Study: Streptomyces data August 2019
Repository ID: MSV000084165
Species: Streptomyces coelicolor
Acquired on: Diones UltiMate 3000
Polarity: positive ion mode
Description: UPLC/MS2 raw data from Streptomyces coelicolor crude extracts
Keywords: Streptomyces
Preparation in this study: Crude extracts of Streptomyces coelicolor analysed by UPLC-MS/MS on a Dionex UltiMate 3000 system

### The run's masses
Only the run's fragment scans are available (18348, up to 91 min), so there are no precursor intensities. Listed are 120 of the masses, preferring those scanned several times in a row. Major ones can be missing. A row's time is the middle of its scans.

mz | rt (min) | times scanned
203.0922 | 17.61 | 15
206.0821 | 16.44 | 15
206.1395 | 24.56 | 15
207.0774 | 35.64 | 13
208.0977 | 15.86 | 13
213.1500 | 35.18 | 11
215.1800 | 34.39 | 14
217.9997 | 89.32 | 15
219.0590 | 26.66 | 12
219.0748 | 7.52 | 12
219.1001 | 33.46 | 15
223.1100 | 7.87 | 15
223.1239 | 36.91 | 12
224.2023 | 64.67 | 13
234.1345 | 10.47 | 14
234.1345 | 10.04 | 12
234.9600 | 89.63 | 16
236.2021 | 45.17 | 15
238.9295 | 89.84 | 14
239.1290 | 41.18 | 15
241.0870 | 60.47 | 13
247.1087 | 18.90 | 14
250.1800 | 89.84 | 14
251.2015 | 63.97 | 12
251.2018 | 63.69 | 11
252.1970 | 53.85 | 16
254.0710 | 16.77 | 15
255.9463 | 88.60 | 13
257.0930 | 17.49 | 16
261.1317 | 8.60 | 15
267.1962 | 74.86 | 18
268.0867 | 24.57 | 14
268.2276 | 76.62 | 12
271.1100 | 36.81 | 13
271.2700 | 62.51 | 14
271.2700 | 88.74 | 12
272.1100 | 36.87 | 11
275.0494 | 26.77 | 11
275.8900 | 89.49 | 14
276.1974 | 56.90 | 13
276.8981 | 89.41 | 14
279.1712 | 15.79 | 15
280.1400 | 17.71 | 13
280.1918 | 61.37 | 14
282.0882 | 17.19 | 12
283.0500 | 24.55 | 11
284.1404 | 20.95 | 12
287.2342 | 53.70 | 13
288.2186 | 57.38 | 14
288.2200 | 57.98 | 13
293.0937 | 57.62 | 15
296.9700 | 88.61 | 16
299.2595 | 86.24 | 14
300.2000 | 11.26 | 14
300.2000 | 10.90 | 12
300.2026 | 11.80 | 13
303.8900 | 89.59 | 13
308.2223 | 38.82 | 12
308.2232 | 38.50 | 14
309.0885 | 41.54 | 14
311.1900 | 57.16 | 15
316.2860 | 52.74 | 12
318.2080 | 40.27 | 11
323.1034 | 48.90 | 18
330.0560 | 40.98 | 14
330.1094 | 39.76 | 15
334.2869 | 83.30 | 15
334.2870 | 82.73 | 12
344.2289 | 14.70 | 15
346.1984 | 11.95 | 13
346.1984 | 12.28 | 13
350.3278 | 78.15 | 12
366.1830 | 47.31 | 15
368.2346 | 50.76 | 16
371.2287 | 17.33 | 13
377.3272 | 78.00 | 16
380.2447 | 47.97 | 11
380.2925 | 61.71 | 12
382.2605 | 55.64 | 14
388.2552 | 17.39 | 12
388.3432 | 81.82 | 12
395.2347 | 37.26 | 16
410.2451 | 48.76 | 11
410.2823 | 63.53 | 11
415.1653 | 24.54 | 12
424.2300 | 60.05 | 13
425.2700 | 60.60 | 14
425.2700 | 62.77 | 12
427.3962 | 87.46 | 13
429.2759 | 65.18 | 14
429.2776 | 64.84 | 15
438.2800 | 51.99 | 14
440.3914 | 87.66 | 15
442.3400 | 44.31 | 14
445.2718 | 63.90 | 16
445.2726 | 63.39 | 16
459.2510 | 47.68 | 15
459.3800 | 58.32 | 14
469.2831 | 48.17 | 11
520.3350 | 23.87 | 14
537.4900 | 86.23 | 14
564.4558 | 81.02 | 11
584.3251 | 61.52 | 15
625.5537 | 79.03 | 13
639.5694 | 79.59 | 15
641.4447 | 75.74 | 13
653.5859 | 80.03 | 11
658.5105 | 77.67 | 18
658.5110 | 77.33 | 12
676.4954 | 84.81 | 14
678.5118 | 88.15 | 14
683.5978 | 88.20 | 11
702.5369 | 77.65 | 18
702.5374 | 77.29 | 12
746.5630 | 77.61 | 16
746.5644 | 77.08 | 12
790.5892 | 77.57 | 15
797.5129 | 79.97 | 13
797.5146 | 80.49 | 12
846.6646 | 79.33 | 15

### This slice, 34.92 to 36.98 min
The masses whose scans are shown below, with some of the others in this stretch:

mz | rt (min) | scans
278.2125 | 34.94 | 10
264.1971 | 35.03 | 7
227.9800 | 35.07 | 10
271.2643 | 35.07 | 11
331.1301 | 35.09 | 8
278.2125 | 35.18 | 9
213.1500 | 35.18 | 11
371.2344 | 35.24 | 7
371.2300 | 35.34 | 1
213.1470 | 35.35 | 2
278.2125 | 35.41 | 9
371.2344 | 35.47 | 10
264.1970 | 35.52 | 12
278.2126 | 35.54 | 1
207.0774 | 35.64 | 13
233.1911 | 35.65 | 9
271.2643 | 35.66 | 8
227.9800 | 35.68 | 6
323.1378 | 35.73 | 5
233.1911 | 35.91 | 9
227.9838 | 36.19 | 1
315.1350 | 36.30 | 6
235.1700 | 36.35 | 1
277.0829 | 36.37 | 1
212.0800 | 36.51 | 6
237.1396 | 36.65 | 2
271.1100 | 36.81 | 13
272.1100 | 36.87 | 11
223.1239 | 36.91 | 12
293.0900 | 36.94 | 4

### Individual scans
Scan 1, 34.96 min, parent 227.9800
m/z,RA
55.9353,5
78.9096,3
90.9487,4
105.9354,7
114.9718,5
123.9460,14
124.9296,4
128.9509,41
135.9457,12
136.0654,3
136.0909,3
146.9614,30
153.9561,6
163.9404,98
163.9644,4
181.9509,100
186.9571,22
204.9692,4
Reads as inorganic or metal-containing ion. (p = 0.80)

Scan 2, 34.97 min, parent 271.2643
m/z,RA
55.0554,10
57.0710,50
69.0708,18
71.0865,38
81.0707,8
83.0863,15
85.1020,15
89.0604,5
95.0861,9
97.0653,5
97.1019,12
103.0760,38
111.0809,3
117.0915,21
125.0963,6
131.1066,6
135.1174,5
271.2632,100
Small ions: 117.0915 C6H13O2+, 103.0760 C5H11O2+, 97.1019 C7H13+, 89.0604 C4H9O2+, 85.1020 C6H13+, 83.0863 C6H11+, 71.0865 C5H11+, 69.0708 C5H9+.

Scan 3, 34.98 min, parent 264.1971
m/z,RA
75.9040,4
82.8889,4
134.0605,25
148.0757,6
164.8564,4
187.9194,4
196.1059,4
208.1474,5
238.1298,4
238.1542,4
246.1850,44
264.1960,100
Composition C16H26NO2+; not identified further. A better scan would help confirm this.

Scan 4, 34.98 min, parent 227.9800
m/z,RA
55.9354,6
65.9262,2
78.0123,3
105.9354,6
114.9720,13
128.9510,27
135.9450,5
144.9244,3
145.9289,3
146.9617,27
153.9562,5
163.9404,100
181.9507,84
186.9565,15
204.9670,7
Reads as inorganic or metal-containing ion. (p = 0.80)

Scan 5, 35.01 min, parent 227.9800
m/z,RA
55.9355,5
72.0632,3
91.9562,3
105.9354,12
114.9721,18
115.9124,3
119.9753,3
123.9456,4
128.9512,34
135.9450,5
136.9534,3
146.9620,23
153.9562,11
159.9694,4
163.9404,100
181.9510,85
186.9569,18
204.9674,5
Reads as inorganic or metal-containing ion. (p = 0.80)

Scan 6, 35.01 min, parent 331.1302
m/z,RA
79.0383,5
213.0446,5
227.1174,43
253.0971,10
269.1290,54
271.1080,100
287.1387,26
Ion C17H19N2O5+, likely [M+H]+ of C17H18N2O5; structure open.

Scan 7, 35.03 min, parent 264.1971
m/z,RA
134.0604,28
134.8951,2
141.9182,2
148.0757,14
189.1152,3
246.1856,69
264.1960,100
Ion C16H26NO2+, likely [M+H]+ of C16H25NO2; structure open.

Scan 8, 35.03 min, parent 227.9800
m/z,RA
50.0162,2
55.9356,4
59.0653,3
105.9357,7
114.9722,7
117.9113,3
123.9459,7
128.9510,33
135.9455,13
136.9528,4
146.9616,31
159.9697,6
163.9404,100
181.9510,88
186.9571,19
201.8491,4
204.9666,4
Reads as inorganic or metal-containing ion. (p = 0.80)

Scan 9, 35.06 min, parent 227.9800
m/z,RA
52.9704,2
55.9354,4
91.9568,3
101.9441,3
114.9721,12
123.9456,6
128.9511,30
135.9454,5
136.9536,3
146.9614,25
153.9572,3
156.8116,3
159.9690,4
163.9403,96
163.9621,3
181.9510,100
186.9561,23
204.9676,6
Reads as inorganic or metal-containing ion. (p = 0.80)

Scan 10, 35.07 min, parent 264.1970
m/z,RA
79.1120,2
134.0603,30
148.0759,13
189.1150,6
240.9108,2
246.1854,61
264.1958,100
Composition C16H26NO2+; not identified further. A better scan would help confirm this.

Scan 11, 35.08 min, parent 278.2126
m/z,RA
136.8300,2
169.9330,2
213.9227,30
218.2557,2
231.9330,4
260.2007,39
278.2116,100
Tentative composition C17H28NO2+.

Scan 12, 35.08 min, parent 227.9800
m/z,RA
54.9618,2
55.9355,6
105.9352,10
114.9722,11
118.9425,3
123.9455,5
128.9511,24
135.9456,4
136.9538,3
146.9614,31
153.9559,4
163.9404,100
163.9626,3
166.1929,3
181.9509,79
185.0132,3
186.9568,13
Reads as inorganic or metal-containing ion. (p = 0.80)

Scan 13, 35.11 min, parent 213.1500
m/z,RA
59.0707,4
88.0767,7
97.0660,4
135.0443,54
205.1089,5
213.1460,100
Small ions: 97.0660 C6H9O+.

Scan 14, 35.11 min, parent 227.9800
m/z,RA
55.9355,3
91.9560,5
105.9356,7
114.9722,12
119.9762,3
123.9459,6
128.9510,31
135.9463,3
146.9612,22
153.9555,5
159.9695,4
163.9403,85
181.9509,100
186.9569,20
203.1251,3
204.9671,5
Reads as inorganic or metal-containing ion. (p = 0.80)

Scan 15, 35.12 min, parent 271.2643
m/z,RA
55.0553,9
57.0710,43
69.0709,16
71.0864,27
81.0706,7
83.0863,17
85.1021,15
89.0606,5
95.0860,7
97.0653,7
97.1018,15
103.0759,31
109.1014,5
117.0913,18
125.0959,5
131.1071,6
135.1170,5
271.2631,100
Small ions: 103.0759 C5H11O2+, 97.1018 C7H13+, 89.0606 C4H9O2+, 85.1021 C6H13+, 83.0863 C6H11+, 71.0864 C5H11+, 69.0709 C5H9+.

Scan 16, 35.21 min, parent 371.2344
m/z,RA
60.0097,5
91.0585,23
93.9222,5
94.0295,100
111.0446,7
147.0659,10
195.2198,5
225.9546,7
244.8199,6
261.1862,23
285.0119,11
Tentative composition C22H31N2O3+. (p = 0.60).
Fragment ions: 261.1862: C17H25O2+; 111.0446: C6H7O2+; 94.0295: C5H4NO+

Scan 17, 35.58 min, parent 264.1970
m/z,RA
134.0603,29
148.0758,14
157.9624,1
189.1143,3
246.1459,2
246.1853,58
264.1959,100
Tentative composition C16H26NO2+. This spectrum alone may not be enough to confirm it.

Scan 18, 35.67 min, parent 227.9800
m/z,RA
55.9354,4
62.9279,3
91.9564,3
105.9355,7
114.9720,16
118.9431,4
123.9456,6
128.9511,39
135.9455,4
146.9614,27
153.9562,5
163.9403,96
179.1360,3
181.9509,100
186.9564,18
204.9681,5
Reads as inorganic or metal-containing ion. (p = 0.80)

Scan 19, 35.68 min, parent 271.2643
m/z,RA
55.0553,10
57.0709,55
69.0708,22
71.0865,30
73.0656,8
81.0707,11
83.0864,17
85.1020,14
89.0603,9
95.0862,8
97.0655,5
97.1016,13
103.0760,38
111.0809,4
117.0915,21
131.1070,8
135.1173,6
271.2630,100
Small ions: 117.0915 C6H13O2+, 103.0760 C5H11O2+, 97.1016 C7H13+, 89.0603 C4H9O2+, 85.1020 C6H13+, 83.0864 C6H11+, 73.0656 C4H9O+, 71.0865 C5H11+, 69.0708 C5H9+. Possible markers: 89.0603 (polyethylene glycol unit).

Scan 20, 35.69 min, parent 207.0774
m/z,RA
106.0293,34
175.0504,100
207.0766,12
Tentative composition C10H11N2O3+. (p = 0.66).
Fragment ions: 207.0766: C10H11N2O3+ precursor; 175.0504: C9H7N2O2+ loss of CH4O; 106.0293: C6H4NO+

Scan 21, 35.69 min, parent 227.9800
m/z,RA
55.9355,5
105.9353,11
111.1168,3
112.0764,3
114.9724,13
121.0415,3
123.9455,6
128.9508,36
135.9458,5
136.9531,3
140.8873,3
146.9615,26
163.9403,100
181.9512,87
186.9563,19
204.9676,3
Reads as inorganic or metal-containing ion. (p = 0.80)

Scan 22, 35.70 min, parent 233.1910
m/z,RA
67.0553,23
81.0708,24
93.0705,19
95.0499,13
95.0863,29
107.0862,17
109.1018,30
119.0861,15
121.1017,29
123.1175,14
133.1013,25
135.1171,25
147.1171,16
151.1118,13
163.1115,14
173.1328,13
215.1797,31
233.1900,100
Composition C16H25O+; not identified further. (p = 1.00).
Fragment ions: 233.1900: C16H25O+ precursor; 173.1328: C13H17+ loss of C3H8O; 151.1118: C10H15O+ loss of C6H10; 147.1171: C11H15+ loss of C5H10O; 135.1171: C10H15+ loss of C6H10O; 133.1013: C10H13+; 123.1175: C9H15+; 121.1017: C9H13+; 119.0861: C9H11+; 109.1018: C8H13+; 107.0862: C8H11+; 95.0863: C7H11+; 95.0499: C6H7O+; 93.0705: C7H9+; 81.0708: C6H9+; 67.0553: C5H7+

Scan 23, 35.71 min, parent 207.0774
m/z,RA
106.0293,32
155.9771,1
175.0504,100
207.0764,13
Ion C10H11N2O3+, likely [M+H]+ of C10H10N2O3; structure open. (p = 0.77).
Fragment ions: 207.0764: C10H11N2O3+ precursor; 175.0504: C9H7N2O2+ loss of CH4O; 106.0293: C6H4NO+

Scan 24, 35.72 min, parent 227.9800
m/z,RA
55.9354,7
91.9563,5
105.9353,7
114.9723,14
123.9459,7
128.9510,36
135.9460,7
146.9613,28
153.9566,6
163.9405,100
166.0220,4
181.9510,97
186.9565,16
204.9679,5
Reads as inorganic or metal-containing ion. (p = 0.80)

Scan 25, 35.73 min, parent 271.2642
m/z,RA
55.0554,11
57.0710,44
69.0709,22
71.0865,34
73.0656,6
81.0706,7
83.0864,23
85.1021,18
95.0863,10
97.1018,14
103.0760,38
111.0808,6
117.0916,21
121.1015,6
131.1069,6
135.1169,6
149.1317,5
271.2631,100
Small ions: 117.0916 C6H13O2+, 103.0760 C5H11O2+, 97.1018 C7H13+, 85.1021 C6H13+, 83.0864 C6H11+, 73.0656 C4H9O+, 71.0865 C5H11+, 69.0709 C5H9+.

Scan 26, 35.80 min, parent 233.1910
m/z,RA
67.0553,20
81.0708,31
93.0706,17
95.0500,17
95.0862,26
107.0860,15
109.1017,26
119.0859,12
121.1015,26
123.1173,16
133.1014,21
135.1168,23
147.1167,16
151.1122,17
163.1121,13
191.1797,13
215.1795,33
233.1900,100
Composition C16H25O+; not identified further. (p = 1.00).
Fragment ions: 233.1900: C16H25O+ precursor; 191.1797: C14H23+ loss of C2H2O; 163.1121: C11H15O+ loss of C5H10; 151.1122: C10H15O+ loss of C6H10; 135.1168: C10H15+ loss of C6H10O; 133.1014: C10H13+; 123.1173: C9H15+; 121.1015: C9H13+; 119.0859: C9H11+; 109.1017: C8H13+; 107.0860: C8H11+; 95.0862: C7H11+; 95.0500: C6H7O+; 93.0706: C7H9+; 81.0708: C6H9+; 67.0553: C5H7+

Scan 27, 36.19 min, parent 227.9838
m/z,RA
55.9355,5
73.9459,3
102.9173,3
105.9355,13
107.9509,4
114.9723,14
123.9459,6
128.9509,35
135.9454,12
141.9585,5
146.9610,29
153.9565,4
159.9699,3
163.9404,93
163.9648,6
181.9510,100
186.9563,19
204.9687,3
Reads as inorganic or metal-containing ion. (p = 0.80)

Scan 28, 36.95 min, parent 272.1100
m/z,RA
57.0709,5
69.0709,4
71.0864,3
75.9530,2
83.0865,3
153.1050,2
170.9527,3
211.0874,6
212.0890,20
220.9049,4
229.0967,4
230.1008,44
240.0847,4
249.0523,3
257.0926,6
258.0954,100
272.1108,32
Precursor loses C2H2O to 230.1008, C2H4O2 to 212.0890.

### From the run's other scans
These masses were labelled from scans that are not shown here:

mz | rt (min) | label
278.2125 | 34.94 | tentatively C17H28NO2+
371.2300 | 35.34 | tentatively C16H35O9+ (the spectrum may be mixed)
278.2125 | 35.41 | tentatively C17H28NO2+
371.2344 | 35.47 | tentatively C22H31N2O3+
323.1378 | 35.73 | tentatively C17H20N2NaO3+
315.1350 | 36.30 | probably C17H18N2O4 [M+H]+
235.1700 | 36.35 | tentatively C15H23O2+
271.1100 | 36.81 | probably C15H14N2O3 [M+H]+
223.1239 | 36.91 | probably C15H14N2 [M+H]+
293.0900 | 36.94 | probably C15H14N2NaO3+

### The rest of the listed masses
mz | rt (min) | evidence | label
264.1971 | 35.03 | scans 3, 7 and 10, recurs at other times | probably C16H25NO2 [M+H]+ (perhaps background, or a peak's tail)
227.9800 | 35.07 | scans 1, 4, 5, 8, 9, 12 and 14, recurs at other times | probably an inorganic or metal-containing ion (perhaps background, or a peak's tail)
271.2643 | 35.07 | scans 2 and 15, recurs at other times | unknown (perhaps background, or a peak's tail)
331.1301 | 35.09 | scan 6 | probably C17H18N2O5 [M+H]+
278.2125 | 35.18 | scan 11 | tentatively C17H28NO2+
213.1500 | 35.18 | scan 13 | unknown
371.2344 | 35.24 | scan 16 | tentatively C22H31N2O3+
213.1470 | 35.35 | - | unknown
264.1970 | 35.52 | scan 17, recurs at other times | tentatively C16H26NO2+ (perhaps background, or a peak's tail)
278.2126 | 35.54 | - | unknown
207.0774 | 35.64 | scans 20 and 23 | probably C10H10N2O3 [M+H]+
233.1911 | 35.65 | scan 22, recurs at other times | C16H25O+ (perhaps background, or a peak's tail)
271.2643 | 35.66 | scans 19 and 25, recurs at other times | unknown (perhaps background, or a peak's tail)
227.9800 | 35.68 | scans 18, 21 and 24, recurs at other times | probably an inorganic or metal-containing ion (perhaps background, or a peak's tail)
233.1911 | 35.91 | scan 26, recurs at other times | C16H25O+ (perhaps background, or a peak's tail)
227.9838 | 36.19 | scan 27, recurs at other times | probably an inorganic or metal-containing ion (perhaps background, or a peak's tail)
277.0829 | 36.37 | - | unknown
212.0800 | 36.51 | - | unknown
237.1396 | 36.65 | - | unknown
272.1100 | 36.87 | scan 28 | unknown